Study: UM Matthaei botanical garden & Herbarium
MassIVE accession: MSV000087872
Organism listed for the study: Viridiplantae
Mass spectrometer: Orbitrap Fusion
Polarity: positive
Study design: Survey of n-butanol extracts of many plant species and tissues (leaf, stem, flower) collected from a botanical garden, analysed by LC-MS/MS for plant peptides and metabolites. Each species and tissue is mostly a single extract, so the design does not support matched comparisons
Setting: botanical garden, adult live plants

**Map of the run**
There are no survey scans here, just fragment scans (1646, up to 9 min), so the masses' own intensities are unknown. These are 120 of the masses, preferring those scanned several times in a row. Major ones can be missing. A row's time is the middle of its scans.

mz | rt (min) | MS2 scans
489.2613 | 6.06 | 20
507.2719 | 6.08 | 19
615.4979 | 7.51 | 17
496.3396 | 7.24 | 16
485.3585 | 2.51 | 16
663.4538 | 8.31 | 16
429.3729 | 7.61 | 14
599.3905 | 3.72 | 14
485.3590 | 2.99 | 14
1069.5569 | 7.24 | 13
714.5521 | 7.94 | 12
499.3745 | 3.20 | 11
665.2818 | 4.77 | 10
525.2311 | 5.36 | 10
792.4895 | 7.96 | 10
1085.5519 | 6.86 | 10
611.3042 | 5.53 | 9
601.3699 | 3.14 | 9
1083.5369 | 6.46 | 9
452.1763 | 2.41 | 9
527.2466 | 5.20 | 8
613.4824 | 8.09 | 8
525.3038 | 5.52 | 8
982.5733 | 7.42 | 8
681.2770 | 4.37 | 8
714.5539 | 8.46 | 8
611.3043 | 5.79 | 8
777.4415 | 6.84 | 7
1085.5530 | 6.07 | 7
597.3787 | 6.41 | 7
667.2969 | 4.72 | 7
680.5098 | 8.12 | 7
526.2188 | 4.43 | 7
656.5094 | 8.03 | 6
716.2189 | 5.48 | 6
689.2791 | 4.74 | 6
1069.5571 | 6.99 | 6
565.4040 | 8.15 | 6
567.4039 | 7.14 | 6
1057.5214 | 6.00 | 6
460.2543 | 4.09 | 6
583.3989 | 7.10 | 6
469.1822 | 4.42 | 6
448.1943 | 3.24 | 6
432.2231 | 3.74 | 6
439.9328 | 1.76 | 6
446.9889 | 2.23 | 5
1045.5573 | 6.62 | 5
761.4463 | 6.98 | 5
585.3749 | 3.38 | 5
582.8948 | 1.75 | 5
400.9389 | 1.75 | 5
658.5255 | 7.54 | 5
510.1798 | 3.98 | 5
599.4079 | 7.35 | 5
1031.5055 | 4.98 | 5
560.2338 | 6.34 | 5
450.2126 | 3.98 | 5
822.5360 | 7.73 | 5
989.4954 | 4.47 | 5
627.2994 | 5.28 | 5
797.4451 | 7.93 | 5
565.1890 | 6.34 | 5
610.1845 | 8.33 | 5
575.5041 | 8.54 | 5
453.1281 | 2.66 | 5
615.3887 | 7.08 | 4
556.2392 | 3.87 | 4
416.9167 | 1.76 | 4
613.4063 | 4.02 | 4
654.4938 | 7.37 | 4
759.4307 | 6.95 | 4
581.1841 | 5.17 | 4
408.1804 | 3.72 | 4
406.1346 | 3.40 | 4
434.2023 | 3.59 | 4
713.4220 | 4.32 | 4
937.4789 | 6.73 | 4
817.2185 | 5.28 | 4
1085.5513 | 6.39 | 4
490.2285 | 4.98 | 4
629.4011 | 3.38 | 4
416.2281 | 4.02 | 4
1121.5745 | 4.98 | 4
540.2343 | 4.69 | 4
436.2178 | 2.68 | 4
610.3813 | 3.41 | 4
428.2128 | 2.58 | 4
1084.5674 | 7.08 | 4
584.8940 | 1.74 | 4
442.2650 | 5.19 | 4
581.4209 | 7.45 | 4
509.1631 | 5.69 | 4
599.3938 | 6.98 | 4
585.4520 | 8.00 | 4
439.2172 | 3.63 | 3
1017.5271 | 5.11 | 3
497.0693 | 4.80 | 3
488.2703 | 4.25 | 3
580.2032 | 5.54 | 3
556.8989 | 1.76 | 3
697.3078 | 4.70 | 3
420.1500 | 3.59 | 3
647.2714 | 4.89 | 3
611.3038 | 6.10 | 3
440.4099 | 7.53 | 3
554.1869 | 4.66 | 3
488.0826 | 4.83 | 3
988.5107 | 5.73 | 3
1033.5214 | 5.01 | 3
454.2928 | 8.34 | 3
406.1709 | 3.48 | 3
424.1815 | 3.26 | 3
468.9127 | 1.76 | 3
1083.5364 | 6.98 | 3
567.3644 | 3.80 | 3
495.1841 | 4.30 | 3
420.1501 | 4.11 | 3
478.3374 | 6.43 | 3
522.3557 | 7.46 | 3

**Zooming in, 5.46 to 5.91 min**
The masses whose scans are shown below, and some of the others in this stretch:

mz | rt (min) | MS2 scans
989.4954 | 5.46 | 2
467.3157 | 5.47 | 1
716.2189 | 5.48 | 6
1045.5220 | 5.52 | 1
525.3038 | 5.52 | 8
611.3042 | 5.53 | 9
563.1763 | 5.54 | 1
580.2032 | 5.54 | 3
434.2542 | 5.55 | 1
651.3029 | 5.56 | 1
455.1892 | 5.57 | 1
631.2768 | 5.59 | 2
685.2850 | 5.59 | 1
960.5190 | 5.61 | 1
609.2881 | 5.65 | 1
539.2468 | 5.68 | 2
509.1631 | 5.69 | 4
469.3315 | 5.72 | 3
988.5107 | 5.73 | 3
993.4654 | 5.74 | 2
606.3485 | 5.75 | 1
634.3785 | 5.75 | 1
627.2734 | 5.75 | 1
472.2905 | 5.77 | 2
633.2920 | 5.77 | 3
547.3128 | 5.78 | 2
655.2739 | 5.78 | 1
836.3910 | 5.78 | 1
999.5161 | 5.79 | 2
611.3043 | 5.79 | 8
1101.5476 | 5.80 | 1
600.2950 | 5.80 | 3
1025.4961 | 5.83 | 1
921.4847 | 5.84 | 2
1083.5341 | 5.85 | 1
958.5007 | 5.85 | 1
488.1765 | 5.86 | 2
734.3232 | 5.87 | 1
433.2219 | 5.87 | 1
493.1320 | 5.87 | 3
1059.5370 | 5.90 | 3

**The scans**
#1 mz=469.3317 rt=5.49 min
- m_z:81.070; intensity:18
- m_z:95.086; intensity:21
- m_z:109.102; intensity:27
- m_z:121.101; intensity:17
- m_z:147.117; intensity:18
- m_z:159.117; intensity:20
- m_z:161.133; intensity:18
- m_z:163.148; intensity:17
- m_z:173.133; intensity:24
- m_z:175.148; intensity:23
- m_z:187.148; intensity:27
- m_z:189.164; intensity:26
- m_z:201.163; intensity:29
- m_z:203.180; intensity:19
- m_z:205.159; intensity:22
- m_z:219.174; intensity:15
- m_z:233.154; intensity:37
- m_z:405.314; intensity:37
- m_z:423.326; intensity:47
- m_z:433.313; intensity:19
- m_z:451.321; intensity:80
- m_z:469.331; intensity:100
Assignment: The ion is C30H45O4+. Possibly formed in the source.
Peak assignments:
  81.070: C6H9+
  95.086: C7H11+
  109.102: C8H13+
  121.101: C9H13+
  147.117: C11H15+
  159.117: C12H15+
  161.133: C12H17+
  163.148: C12H19+
  173.133: C13H17+
  175.148: C13H19+
  187.148: C14H19+
  189.164: C14H21+
  201.163: C15H21+
  203.180: C15H23+
  205.159: C14H21O+
  219.174: C15H23O+
  233.154: C15H21O2+
  423.326: C29H43O2+ loss of CH2O2
  451.321: C30H43O3+ loss of H2O
  469.331: C30H45O4+ precursor

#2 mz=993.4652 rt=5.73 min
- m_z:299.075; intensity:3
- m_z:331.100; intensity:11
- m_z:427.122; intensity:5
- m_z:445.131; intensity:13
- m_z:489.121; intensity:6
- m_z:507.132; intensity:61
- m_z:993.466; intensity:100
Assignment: Ion C48H74NaO20+, likely [M+Na]+ of C48H74O20; structure open.
Ranked candidates for C48H74O20 [M+Na]+:
  CC1OC(OC2C(OC3C(OC4CCC5(C)C(CCC6(C)C5CC=C5C7CC(C)(C(=O)O)CC(=O)C7(C)CCC56C)C4(C)CO)OC(C(=O)O)C(O)C3O)OC(CO)C(O)C2O)C(O)C(O)C1O 6%
  CC1OC(OC2C(O)C(C(=O)O)OC(OC3CCC4(C)C(CCC5(C)C4CC=C4C6CC(C)(C)CCC6(C(=O)O)C(O)CC45C)C3(C)C=O)C2OC2OC(CO)C(O)C(O)C2O)C(O)C(O)C1O 5%
  CC1OC(OC2C(OC3C(OC4CCC5(C)C(CCC6(C)C5CC=C5C7CC(C)(CO)C(O)CC78CC(OC8=O)C56C)C4(C)C)OC(C(=O)O)C(O)C3O)OC(CO)C(O)C2O)C(O)C(O)C1O 4%
  not listed 85%
Peak assignments:
  299.075: C11H16NaO8+
  331.100: C12H20NaO9+
  427.122: C17H24NaO11+
  445.131: C17H26NaO12+
  489.121: C18H26NaO14+
  507.132: C18H28NaO15+
  993.466: C48H74NaO20+ precursor

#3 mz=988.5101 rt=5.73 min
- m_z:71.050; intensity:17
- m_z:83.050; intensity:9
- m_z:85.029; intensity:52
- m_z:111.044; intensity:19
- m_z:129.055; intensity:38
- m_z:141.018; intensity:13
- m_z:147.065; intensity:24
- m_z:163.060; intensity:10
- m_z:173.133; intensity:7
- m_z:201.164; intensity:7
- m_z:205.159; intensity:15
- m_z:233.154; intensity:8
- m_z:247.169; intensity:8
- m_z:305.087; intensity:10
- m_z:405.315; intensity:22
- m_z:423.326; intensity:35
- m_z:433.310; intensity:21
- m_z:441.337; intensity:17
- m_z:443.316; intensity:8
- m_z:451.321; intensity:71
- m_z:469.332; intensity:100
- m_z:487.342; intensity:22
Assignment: Elutes with scan 2, and together they fit one molecule, C48H74O20, as [M+Na]+ there and [M+NH4]+ here. The ion is then C48H78NO20+.
Peak assignments:
  71.050: C4H7O+
  83.050: C5H7O+
  85.029: C4H5O2+
  111.044: C6H7O2+
  129.055: C6H9O3+
  141.018: C6H5O4+
  147.065: C6H11O4+
  163.060: C6H11O5+
  173.133: C13H17+
  201.164: C15H21+
  205.159: C14H21O+
  233.154: C15H21O2+
  247.169: C16H23O2+
  305.087: C12H17O9+
  405.315: C29H41O+
  423.326: C29H43O2+
  433.310: C30H41O2+
  441.337: C29H45O3+
  443.316: C28H43O4+
  451.321: C30H43O3+
  469.332: C30H45O4+
  487.342: C30H47O5+

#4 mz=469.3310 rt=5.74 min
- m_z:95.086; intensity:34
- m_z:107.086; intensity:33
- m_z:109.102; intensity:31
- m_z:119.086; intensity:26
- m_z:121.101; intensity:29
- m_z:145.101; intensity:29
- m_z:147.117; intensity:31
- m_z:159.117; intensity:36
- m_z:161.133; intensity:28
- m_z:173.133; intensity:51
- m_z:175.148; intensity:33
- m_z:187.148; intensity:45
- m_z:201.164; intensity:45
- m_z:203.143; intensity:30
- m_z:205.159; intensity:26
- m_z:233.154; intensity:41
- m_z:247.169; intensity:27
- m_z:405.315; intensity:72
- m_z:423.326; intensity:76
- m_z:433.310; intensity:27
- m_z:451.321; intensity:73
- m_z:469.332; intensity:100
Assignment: Level 3: related to the [M+H-H2O]+ ion of Asiatic Acid, CC1CCC2(C(=O)O)CCC3(C)C(=CCC4C5(C)CC(O)C(O)C(C)(CO)C5CCC43C)C2C1C, with -H2 (-2.0157 Da). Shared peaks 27, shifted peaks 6. That gives C30H45O4+. The scaffold is a hypothesis.
Peak assignments:
  95.086: C7H11+
  107.086: C8H11+
  109.102: C8H13+
  119.086: C9H11+
  121.101: C9H13+
  145.101: C11H13+
  147.117: C11H15+
  159.117: C12H15+
  161.133: C12H17+
  173.133: C13H17+
  175.148: C13H19+
  187.148: C14H19+
  201.164: C15H21+
  203.143: C14H19O+
  205.159: C14H21O+
  247.169: C16H23O2+
  405.315: C29H41O+ loss of CH2O2 + H2O
  423.326: C29H43O2+ loss of CH2O2
  433.310: C30H41O2+ loss of 2 H2O
  451.321: C30H43O3+ loss of H2O
  469.332: C30H45O4+ precursor

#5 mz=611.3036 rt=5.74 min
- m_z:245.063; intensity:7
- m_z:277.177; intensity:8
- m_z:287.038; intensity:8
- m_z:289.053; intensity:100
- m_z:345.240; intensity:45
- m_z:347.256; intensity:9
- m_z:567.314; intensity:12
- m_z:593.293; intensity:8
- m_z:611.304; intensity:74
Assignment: Ion C29H48NaO12+, likely [M+Na]+ of C29H48O12; structure open. Class: Prenol lipids.
Peak assignments:
  245.063: C8H14NaO7+
  277.177: C15H26NaO3+
  287.038: C9H12NaO9+
  289.053: C9H14NaO9+
  345.240: C20H34NaO3+
  347.256: C20H36NaO3+
  567.314: C28H48NaO10+ loss of CO2
  593.293: C29H46NaO11+ loss of H2O
  611.304: C29H48NaO12+ precursor

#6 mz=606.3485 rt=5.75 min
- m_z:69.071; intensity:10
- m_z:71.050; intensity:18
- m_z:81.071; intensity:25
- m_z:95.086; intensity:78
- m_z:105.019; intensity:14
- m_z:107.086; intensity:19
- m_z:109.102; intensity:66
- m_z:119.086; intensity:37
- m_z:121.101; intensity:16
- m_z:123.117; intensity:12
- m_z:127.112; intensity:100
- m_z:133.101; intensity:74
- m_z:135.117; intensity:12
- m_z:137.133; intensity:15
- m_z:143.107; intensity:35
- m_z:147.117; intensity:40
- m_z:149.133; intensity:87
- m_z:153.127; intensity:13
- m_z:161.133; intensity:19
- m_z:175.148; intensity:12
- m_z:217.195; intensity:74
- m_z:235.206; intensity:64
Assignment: Comes out with scan 5, and together they fit one molecule, C29H48O12, as [M+Na]+ there and [M+NH4]+ here. So this ion is probably C29H52NO12+.
Peak assignments:
  69.071: C5H9+
  71.050: C4H7O+
  81.071: C6H9+
  95.086: C7H11+
  105.019: C3H5O4+
  107.086: C8H11+
  109.102: C8H13+
  119.086: C9H11+
  121.101: C9H13+
  123.117: C9H15+
  127.112: C8H15O+
  133.101: C10H13+
  135.117: C10H15+
  137.133: C10H17+
  143.107: C8H15O2+
  147.117: C11H15+
  149.133: C11H17+
  153.127: C10H17O+
  161.133: C12H17+
  175.148: C13H19+
  217.195: C16H25+
  235.206: C16H27O+

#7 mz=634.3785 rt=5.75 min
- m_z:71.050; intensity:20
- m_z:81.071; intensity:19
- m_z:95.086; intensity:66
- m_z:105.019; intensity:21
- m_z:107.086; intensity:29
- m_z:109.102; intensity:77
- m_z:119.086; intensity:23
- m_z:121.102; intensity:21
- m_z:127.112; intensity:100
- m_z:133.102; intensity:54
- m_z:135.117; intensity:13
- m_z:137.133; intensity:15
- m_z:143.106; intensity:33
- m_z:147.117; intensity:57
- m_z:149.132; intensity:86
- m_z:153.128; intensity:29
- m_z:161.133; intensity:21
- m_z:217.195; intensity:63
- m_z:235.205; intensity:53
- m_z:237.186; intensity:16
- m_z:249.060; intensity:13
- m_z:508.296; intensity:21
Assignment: Small ions: 161.133 C12H17+, 153.128 C10H17O+, 149.132 C11H17+, 147.117 C11H15+, 137.133 C10H17+, 135.117 C10H15+, 133.102 C10H13+, 127.112 C8H15O+, 121.102 C9H13+, 119.086 C9H11+, 109.102 C8H13+, 107.086 C8H11+, 105.019 C3H5O4+, 95.086 C7H11+, 81.071 C6H9+. Tentative formulas, best first: C31H56NO12+, score 0.26.

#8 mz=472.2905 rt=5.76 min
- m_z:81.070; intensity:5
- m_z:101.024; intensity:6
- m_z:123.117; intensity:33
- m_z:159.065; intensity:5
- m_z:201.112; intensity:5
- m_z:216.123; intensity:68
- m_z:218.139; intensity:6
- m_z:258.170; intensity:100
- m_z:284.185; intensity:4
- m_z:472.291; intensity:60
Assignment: Tentative formulas, best first: C24H42NO8+, score 0.90. Assuming C24H42NO8+: fragment formulas: 284.185 C15H26NO4+, 258.170 C13H24NO4+, 218.139 C10H20NO4+, 216.123 C10H18NO4+, 201.112 C10H17O4+, 159.065 C7H11O4+, 123.117 C9H15+, 101.024 C4H5O3+, 81.070 C6H9+.

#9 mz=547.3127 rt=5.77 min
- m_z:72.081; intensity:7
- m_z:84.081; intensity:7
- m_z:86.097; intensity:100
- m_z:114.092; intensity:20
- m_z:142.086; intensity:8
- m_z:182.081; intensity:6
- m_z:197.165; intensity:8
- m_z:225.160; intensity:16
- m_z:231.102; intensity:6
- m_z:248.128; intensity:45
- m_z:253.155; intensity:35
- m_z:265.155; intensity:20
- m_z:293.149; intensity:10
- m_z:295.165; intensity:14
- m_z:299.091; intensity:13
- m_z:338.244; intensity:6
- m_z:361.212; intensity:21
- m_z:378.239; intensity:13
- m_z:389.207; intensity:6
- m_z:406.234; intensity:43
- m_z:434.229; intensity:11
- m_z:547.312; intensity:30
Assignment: Ion C28H43N4O7+, likely [M+H]+ of C28H42N4O7; structure open.
Ranked candidates for C28H42N4O7 [M+H]+:
  CC(=O)NC(C(=O)NC1C(=O)NC(CC(C)C)C(=O)NC(C(=O)O)Cc2ccc(cc2)OC1C(C)C)C(C)C (in silico) 11%
  not listed 89%
Peak assignments:
  72.081: C4H10N+
  84.081: C5H10N+
  86.097: C5H12N+
  114.092: C6H12NO+
  142.086: C7H12NO2+
  182.081: C9H12NO3+
  197.165: C11H21N2O+
  225.160: C12H21N2O2+
  231.102: C14H15O3+
  248.128: C14H18NO3+
  253.155: C13H21N2O3+
  265.155: C14H21N2O3+
  293.149: C15H21N2O4+
  295.165: C15H23N2O4+
  299.091: C17H15O5+
  338.244: C18H32N3O3+
  361.212: C20H29N2O4+ loss of C8H14N2O3
  378.239: C20H32N3O4+ loss of C8H11NO3
  389.207: C21H29N2O5+ loss of C7H14N2O2
  406.234: C21H32N3O5+ loss of C7H11NO2
  434.229: C22H32N3O6+ loss of C6H11NO
  547.312: C28H43N4O7+ precursor

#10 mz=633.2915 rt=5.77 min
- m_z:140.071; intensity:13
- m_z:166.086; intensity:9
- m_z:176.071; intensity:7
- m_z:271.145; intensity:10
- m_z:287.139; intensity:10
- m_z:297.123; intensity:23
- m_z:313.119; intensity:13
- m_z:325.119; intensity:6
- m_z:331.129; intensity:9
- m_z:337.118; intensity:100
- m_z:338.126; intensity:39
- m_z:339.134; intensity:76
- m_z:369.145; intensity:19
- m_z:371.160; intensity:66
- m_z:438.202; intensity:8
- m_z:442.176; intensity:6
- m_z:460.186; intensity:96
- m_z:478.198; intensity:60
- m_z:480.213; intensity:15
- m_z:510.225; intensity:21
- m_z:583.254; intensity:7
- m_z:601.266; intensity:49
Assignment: Tentatively C=CC1=C(C)C(Cc2[nH]c(C3c4[nH]c(CC5NC(=O)C(C)=C5CCO)c(C)c4C(=O)C3C(=O)OC)c(CCC(=O)O)c2C)NC1=O (C34H40N4O8, [M+H]+).
Ranked candidates for C34H40N4O8 [M+H]+:
  C=CC1=C(C)C(Cc2[nH]c(C3c4[nH]c(CC5NC(=O)C(C)=C5CCO)c(C)c4C(=O)C3C(=O)OC)c(CCC(=O)O)c2C)NC1=O 67%
  not listed 33%
Peak assignments:
  140.071: C7H10NO2+
  166.086: C9H12NO2+
  176.071: C10H10NO2+
  271.145: C16H19N2O2+
  287.139: C16H19N2O3+
  297.123: C17H17N2O3+
  313.119: C17H17N2O4+
  325.119: C18H17N2O4+
  331.129: C17H19N2O5+
  337.118: C19H17N2O4+
  338.126: C19H18N2O4+•
  339.134: C19H19N2O4+
  369.145: C20H21N2O5+
  371.160: C20H23N2O5+
  438.202: C24H28N3O5+ loss of C10H13NO3
  442.176: C26H24N3O4+ loss of C8H17NO4
  460.186: C26H26N3O5+ loss of C8H15NO3
  478.198: C26H28N3O6+ loss of C8H13NO2
  480.213: C26H30N3O6+ loss of C8H11NO2
  510.225: C27H32N3O7+ loss of C7H9NO
  583.254: C33H35N4O6+
  601.266: C33H37N4O7+ loss of CH4O

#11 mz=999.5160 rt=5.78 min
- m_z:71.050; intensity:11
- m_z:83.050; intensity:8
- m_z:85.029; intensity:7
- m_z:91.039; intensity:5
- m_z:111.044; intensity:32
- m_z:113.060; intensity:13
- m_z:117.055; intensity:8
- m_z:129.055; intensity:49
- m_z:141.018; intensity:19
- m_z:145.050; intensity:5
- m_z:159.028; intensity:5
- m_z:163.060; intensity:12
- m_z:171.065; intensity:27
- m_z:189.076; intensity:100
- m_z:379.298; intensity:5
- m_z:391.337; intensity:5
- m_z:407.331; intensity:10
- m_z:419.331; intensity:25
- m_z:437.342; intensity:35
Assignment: The ion is C50H79O20+.
Peak assignments:
  71.050: C4H7O+
  83.050: C5H7O+
  85.029: C4H5O2+
  91.039: C3H7O3+
  111.044: C6H7O2+
  113.060: C6H9O2+
  117.055: C5H9O3+
  129.055: C6H9O3+
  141.018: C6H5O4+
  145.050: C6H9O4+
  159.028: C6H7O5+
  163.060: C6H11O5+
  171.065: C8H11O4+
  189.076: C8H13O5+
  391.337: C29H43+
  407.331: C29H43O+
  419.331: C30H43O+
  437.342: C30H45O2+

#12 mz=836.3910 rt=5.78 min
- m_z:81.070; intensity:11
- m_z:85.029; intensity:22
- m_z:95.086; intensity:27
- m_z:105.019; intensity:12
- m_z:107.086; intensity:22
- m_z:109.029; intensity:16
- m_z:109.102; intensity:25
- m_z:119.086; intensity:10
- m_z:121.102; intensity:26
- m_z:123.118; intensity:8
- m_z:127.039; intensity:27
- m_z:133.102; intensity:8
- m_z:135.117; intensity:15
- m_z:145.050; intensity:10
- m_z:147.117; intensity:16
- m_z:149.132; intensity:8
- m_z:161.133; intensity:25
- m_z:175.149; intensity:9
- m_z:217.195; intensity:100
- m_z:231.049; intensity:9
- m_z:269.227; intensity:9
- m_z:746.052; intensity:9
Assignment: Small ions: 161.133 C12H17+, 149.132 C11H17+, 147.117 C11H15+, 135.117 C10H15+, 133.102 C10H13+, 127.039 C6H7O3+, 123.118 C9H15+, 121.102 C9H13+, 119.086 C9H11+, 109.102 C8H13+, 109.029 C6H5O2+, 107.086 C8H11+, 105.019 C3H5O4+, 95.086 C7H11+, 85.029 C4H5O2+, 81.070 C6H9+.

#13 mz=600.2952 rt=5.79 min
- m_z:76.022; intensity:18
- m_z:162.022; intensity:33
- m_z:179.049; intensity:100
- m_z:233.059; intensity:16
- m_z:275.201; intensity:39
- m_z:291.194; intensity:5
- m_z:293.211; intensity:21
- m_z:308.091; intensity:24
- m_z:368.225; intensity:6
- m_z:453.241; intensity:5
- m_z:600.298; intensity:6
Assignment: Best ion formula, uncertain: C28H46N3O9S+.
Ranked candidates for C28H45N3O9S [M+H]+:
  CCC=CCC=CC(CC(=O)CCCCCCCC(=O)O)SCC(NC(=O)CCC(N)C(=O)O)C(=O)NCC(=O)O (in silico) 13%
  not listed 87%
Peak assignments:
  76.022: C2H6NS+
  162.022: C5H8NO3S+
  275.201: C18H27O2+
  293.211: C18H29O3+
  368.225: C20H34NO3S+
  600.298: C28H46N3O9S+ precursor

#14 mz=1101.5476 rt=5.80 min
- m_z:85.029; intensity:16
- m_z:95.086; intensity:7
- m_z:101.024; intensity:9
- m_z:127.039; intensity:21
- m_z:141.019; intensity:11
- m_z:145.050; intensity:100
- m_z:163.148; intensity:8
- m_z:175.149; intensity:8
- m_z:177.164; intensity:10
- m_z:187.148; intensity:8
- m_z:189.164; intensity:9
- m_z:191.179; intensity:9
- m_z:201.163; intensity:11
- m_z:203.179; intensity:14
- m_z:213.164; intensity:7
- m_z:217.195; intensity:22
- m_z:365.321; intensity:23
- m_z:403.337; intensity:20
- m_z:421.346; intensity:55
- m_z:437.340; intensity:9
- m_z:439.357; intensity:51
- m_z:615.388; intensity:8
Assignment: Best ion formula, uncertain: C54H85O23+.
Peak assignments:
  85.029: C4H5O2+
  95.086: C7H11+
  101.024: C4H5O3+
  127.039: C6H7O3+
  141.019: C6H5O4+
  145.050: C6H9O4+
  163.148: C12H19+
  175.149: C13H19+
  177.164: C13H21+
  187.148: C14H19+
  189.164: C14H21+
  191.179: C14H23+
  203.179: C15H23+
  213.164: C16H21+
  217.195: C16H25+
  365.321: C27H41+
  403.337: C30H43+
  421.346: C30H45O+
  437.340: C30H45O2+
  439.357: C30H47O2+
  615.388: C36H55O8+

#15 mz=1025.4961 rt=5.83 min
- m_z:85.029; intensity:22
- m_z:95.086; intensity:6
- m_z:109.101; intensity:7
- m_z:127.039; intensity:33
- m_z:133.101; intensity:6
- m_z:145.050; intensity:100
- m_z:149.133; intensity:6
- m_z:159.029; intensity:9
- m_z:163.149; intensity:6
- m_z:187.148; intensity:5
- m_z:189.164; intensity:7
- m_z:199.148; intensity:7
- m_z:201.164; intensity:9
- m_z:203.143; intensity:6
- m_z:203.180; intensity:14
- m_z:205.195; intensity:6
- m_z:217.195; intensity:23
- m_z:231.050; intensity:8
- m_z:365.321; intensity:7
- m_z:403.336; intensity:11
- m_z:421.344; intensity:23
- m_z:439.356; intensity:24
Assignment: Small ions: 163.149 C12H19+, 149.133 C11H17+, 133.101 C10H13+, 127.039 C6H7O3+, 109.101 C8H13+, 95.086 C7H11+, 85.029 C4H5O2+.

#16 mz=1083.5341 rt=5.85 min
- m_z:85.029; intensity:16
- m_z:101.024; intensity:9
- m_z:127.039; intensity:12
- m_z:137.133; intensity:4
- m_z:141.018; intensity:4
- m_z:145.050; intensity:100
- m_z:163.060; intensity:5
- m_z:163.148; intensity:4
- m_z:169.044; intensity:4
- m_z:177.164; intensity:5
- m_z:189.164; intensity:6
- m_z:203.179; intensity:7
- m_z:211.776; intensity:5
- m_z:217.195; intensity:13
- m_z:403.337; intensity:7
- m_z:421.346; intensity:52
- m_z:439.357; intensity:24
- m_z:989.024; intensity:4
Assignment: Best ion formula, uncertain: C54H83O22+.
Peak assignments:
  85.029: C4H5O2+
  101.024: C4H5O3+
  127.039: C6H7O3+
  137.133: C10H17+
  141.018: C6H5O4+
  145.050: C6H9O4+
  163.060: C6H11O5+
  163.148: C12H19+
  177.164: C13H21+
  189.164: C14H21+
  203.179: C15H23+
  217.195: C16H25+
  403.337: C30H43+
  421.346: C30H45O+
  439.357: C30H47O2+

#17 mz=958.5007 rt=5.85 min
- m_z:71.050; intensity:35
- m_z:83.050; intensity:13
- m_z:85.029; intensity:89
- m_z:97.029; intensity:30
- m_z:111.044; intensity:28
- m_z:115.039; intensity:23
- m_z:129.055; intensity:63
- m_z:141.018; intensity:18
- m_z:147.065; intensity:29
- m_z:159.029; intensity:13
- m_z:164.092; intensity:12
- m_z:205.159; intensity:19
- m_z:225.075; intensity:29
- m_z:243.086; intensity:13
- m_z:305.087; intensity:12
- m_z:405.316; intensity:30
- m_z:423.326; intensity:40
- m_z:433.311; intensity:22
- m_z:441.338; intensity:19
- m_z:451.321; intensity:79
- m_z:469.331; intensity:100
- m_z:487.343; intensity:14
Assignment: Ion C47H76NO19+, likely [M+NH4]+ of C47H72O19; structure open.
Ranked candidates for C47H72O19 [M+NH4]+:
  Melilotussaponin O2, CC1OC(OC2C(OC3C(OC4CCC5(C)C(CCC6(C)C5CC=C5C7CC(C)(C(=O)O)CC(=O)C7(C)CCC56C)C4(C)CO)OC(C(=O)O)C(O)C3O)OCC(O)C2O)C(O)C(O)C1O 29%
  C=C1CCC2(C(=O)OC3OC(COC4OC(CO)C(OC5OC(C)C(O)C(O)C5O)C(O)C4O)C(O)C(O)C3O)CCC3(C)C(=CCC4C5(C)CCC(O)C(C)(C(=O)O)C5CCC43C)C2C1 11%
  CC1OC(OC2C(OC(=O)C34CCC(C)(C)CC3C3=CCC5C6(C)CCC(OC7OC(C(=O)O)C(O)C(O)C7O)C(C)(C=O)C6CCC5(C)C3(C)CC4O)OCC(O)C2O)C(O)C(O)C1O 5%
  not listed 55%
Peak assignments:
  71.050: C4H7O+
  83.050: C5H7O+
  85.029: C4H5O2+
  97.029: C5H5O2+
  111.044: C6H7O2+
  115.039: C5H7O3+
  129.055: C6H9O3+
  141.018: C6H5O4+
  147.065: C6H11O4+
  159.029: C6H7O5+
  164.092: C6H14NO4+
  205.159: C14H21O+
  225.075: C11H13O5+
  243.086: C11H15O6+
  305.087: C12H17O9+
  405.316: C29H41O+
  423.326: C29H43O2+
  433.311: C30H41O2+
  441.338: C29H45O3+
  451.321: C30H43O3+
  469.331: C30H45O4+
  487.343: C30H47O5+

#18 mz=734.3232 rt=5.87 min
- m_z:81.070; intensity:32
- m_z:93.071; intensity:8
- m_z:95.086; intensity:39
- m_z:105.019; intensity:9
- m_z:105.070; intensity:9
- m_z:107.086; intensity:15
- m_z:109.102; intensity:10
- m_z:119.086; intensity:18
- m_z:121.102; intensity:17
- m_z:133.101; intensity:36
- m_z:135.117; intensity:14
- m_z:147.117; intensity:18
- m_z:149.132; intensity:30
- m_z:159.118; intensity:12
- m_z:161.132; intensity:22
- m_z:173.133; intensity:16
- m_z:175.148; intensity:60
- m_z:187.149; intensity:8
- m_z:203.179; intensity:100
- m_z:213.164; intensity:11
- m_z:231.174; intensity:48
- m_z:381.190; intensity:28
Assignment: Best ion formula, uncertain: C33H52NO17+.
Peak assignments:
  81.070: C6H9+
  93.071: C7H9+
  95.086: C7H11+
  105.019: C3H5O4+
  105.070: C8H9+
  107.086: C8H11+
  109.102: C8H13+
  119.086: C9H11+
  121.102: C9H13+
  133.101: C10H13+
  135.117: C10H15+
  147.117: C11H15+
  149.132: C11H17+
  159.118: C12H15+
  161.132: C12H17+
  173.133: C13H17+
  175.148: C13H19+
  187.149: C14H19+
  203.179: C15H23+
  213.164: C16H21+
  231.174: C16H23O+
  381.190: C20H29O7+

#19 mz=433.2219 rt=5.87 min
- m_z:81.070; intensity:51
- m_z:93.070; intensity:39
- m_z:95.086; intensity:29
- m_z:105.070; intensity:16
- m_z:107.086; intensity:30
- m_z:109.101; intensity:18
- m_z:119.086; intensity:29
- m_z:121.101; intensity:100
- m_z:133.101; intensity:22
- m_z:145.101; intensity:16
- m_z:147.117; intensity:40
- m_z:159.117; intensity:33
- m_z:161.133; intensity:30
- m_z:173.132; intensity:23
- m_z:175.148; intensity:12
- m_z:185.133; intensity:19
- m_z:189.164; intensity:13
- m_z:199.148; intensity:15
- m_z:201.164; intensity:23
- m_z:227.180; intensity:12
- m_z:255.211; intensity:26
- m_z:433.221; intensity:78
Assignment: Best ion formula, uncertain: C24H33O7+.
Peak assignments:
  81.070: C6H9+
  93.070: C7H9+
  95.086: C7H11+
  105.070: C8H9+
  107.086: C8H11+
  109.101: C8H13+
  119.086: C9H11+
  121.101: C9H13+
  133.101: C10H13+
  145.101: C11H13+
  147.117: C11H15+
  159.117: C12H15+
  161.133: C12H17+
  173.132: C13H17+
  175.148: C13H19+
  185.133: C14H17+
  189.164: C14H21+
  199.148: C15H19+
  201.164: C15H21+
  227.180: C17H23+
  255.211: C19H27+ loss of C5H6O7
  433.221: C24H33O7+ precursor

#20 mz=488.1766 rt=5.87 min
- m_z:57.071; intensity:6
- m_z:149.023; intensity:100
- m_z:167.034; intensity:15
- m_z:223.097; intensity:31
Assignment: Ion C21H30NO12+, likely [M+NH4]+ of C21H26O12; structure open.
Ranked candidates for C21H26O12 [M+NH4]+:
  CCCCOC(=O)c1ccccc1C(=O)OC1OC(COC(=O)CC(=O)O)C(O)C(O)C1O (in silico) 17%
  not listed 83%
Peak assignments:
  57.071: C4H9+
  149.023: C8H5O3+
  167.034: C8H7O4+
  223.097: C12H15O4+

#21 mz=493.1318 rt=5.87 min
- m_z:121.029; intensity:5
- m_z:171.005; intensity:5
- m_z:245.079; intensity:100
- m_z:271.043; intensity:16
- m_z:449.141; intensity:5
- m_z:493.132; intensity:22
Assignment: Appears at about the same time as scan 20, and the two masses fit one molecule, C21H26O12, as [M+NH4]+ there and [M+Na]+ here. That would make the ion C21H26NaO12+.
Ranked candidates for C21H26O12 [M+Na]+:
  CCCCOC(=O)c1ccccc1C(=O)OC1OC(COC(=O)CC(=O)O)C(O)C(O)C1O (in silico) 14%
  not listed 86%
Peak assignments:
  121.029: C7H5O2+
  245.079: C12H14NaO4+
  271.043: C9H12NaO8+
  449.141: C20H26NaO10+ loss of CO2
  493.132: C21H26NaO12+ precursor

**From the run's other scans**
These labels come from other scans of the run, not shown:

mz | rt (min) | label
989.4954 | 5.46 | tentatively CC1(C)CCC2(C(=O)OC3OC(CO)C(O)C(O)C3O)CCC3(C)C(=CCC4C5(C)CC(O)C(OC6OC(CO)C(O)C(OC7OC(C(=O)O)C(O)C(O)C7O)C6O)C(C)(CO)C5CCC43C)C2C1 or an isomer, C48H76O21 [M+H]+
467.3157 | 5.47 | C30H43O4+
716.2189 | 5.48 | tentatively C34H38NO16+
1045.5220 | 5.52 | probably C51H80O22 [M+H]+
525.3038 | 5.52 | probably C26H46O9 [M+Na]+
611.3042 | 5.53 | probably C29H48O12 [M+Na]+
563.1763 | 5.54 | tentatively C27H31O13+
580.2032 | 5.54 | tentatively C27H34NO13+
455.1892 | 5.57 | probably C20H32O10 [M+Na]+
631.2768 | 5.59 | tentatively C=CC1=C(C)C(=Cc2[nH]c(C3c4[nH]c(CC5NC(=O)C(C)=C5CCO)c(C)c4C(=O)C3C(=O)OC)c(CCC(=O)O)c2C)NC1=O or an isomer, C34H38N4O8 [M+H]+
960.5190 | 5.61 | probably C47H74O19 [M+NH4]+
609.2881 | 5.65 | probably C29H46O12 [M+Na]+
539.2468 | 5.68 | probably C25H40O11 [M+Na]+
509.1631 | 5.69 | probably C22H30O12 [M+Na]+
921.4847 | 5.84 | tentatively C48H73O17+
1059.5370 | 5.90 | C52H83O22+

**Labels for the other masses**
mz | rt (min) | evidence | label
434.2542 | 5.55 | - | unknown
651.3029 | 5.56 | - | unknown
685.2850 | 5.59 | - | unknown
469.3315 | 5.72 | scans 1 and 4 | C30H45O4+
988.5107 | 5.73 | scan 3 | probably C48H74O20 [M+NH4]+
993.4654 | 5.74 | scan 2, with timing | probably [M+Na]+ of the molecule that gives 988.5107 (C48H74O20)
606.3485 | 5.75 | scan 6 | probably C29H48O12 [M+NH4]+
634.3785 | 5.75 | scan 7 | unknown
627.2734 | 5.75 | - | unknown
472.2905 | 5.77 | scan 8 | unknown
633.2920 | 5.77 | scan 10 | tentatively C=CC1=C(C)C(Cc2[nH]c(C3c4[nH]c(CC5NC(=O)C(C)=C5CCO)c(C)c4C(=O)C3C(=O)OC)c(CCC(=O)O)c2C)NC1=O, C34H40N4O8 [M+H]+
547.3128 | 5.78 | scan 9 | probably C28H42N4O7 [M+H]+
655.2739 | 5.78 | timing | probably [M+Na]+ of the molecule that gives 633.2920 (C34H40N4O8)
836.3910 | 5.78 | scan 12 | unknown
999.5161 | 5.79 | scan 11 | C50H79O20+
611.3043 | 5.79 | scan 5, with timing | probably [M+Na]+ of the molecule that gives 606.3485 (C29H48O12)
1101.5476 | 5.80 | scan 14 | tentatively C54H85O23+
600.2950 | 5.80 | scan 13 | tentatively C28H46N3O9S+
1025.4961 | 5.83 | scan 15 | unknown
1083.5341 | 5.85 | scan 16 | tentatively C54H83O22+
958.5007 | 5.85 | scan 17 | probably C47H72O19 [M+NH4]+
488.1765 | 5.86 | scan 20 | probably C21H26O12 [M+NH4]+
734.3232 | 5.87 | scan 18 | tentatively C33H52NO17+
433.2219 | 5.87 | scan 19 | tentatively C24H33O7+
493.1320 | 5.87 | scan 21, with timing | probably [M+Na]+ of the molecule that gives 488.1765 (C21H26O12)

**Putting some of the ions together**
- At 5.73 min, 2 masses probably come from one molecule, C48H74O20: 988.5107 [M+NH4]+ and 993.4654 [M+Na]+.
- At 5.75 min, 2 masses probably come from one molecule, C29H48O12: 606.3485 [M+NH4]+ and 611.3043 [M+Na]+.
- At 5.77 min, 2 masses probably come from one molecule, tentatively C=CC1=C(C)C(Cc2[nH]c(C3c4[nH]c(CC5NC(=O)C(C)=C5CCO)c(C)c4C(=O)C3C(=O)OC)c(CCC(=O)O)c2C)NC1=O (C34H40N4O8): 633.2920 [M+H]+ and 655.2739 [M+Na]+.
- At 5.86 min, 2 masses probably come from one molecule, C21H26O12: 488.1765 [M+NH4]+ and 493.1320 [M+Na]+.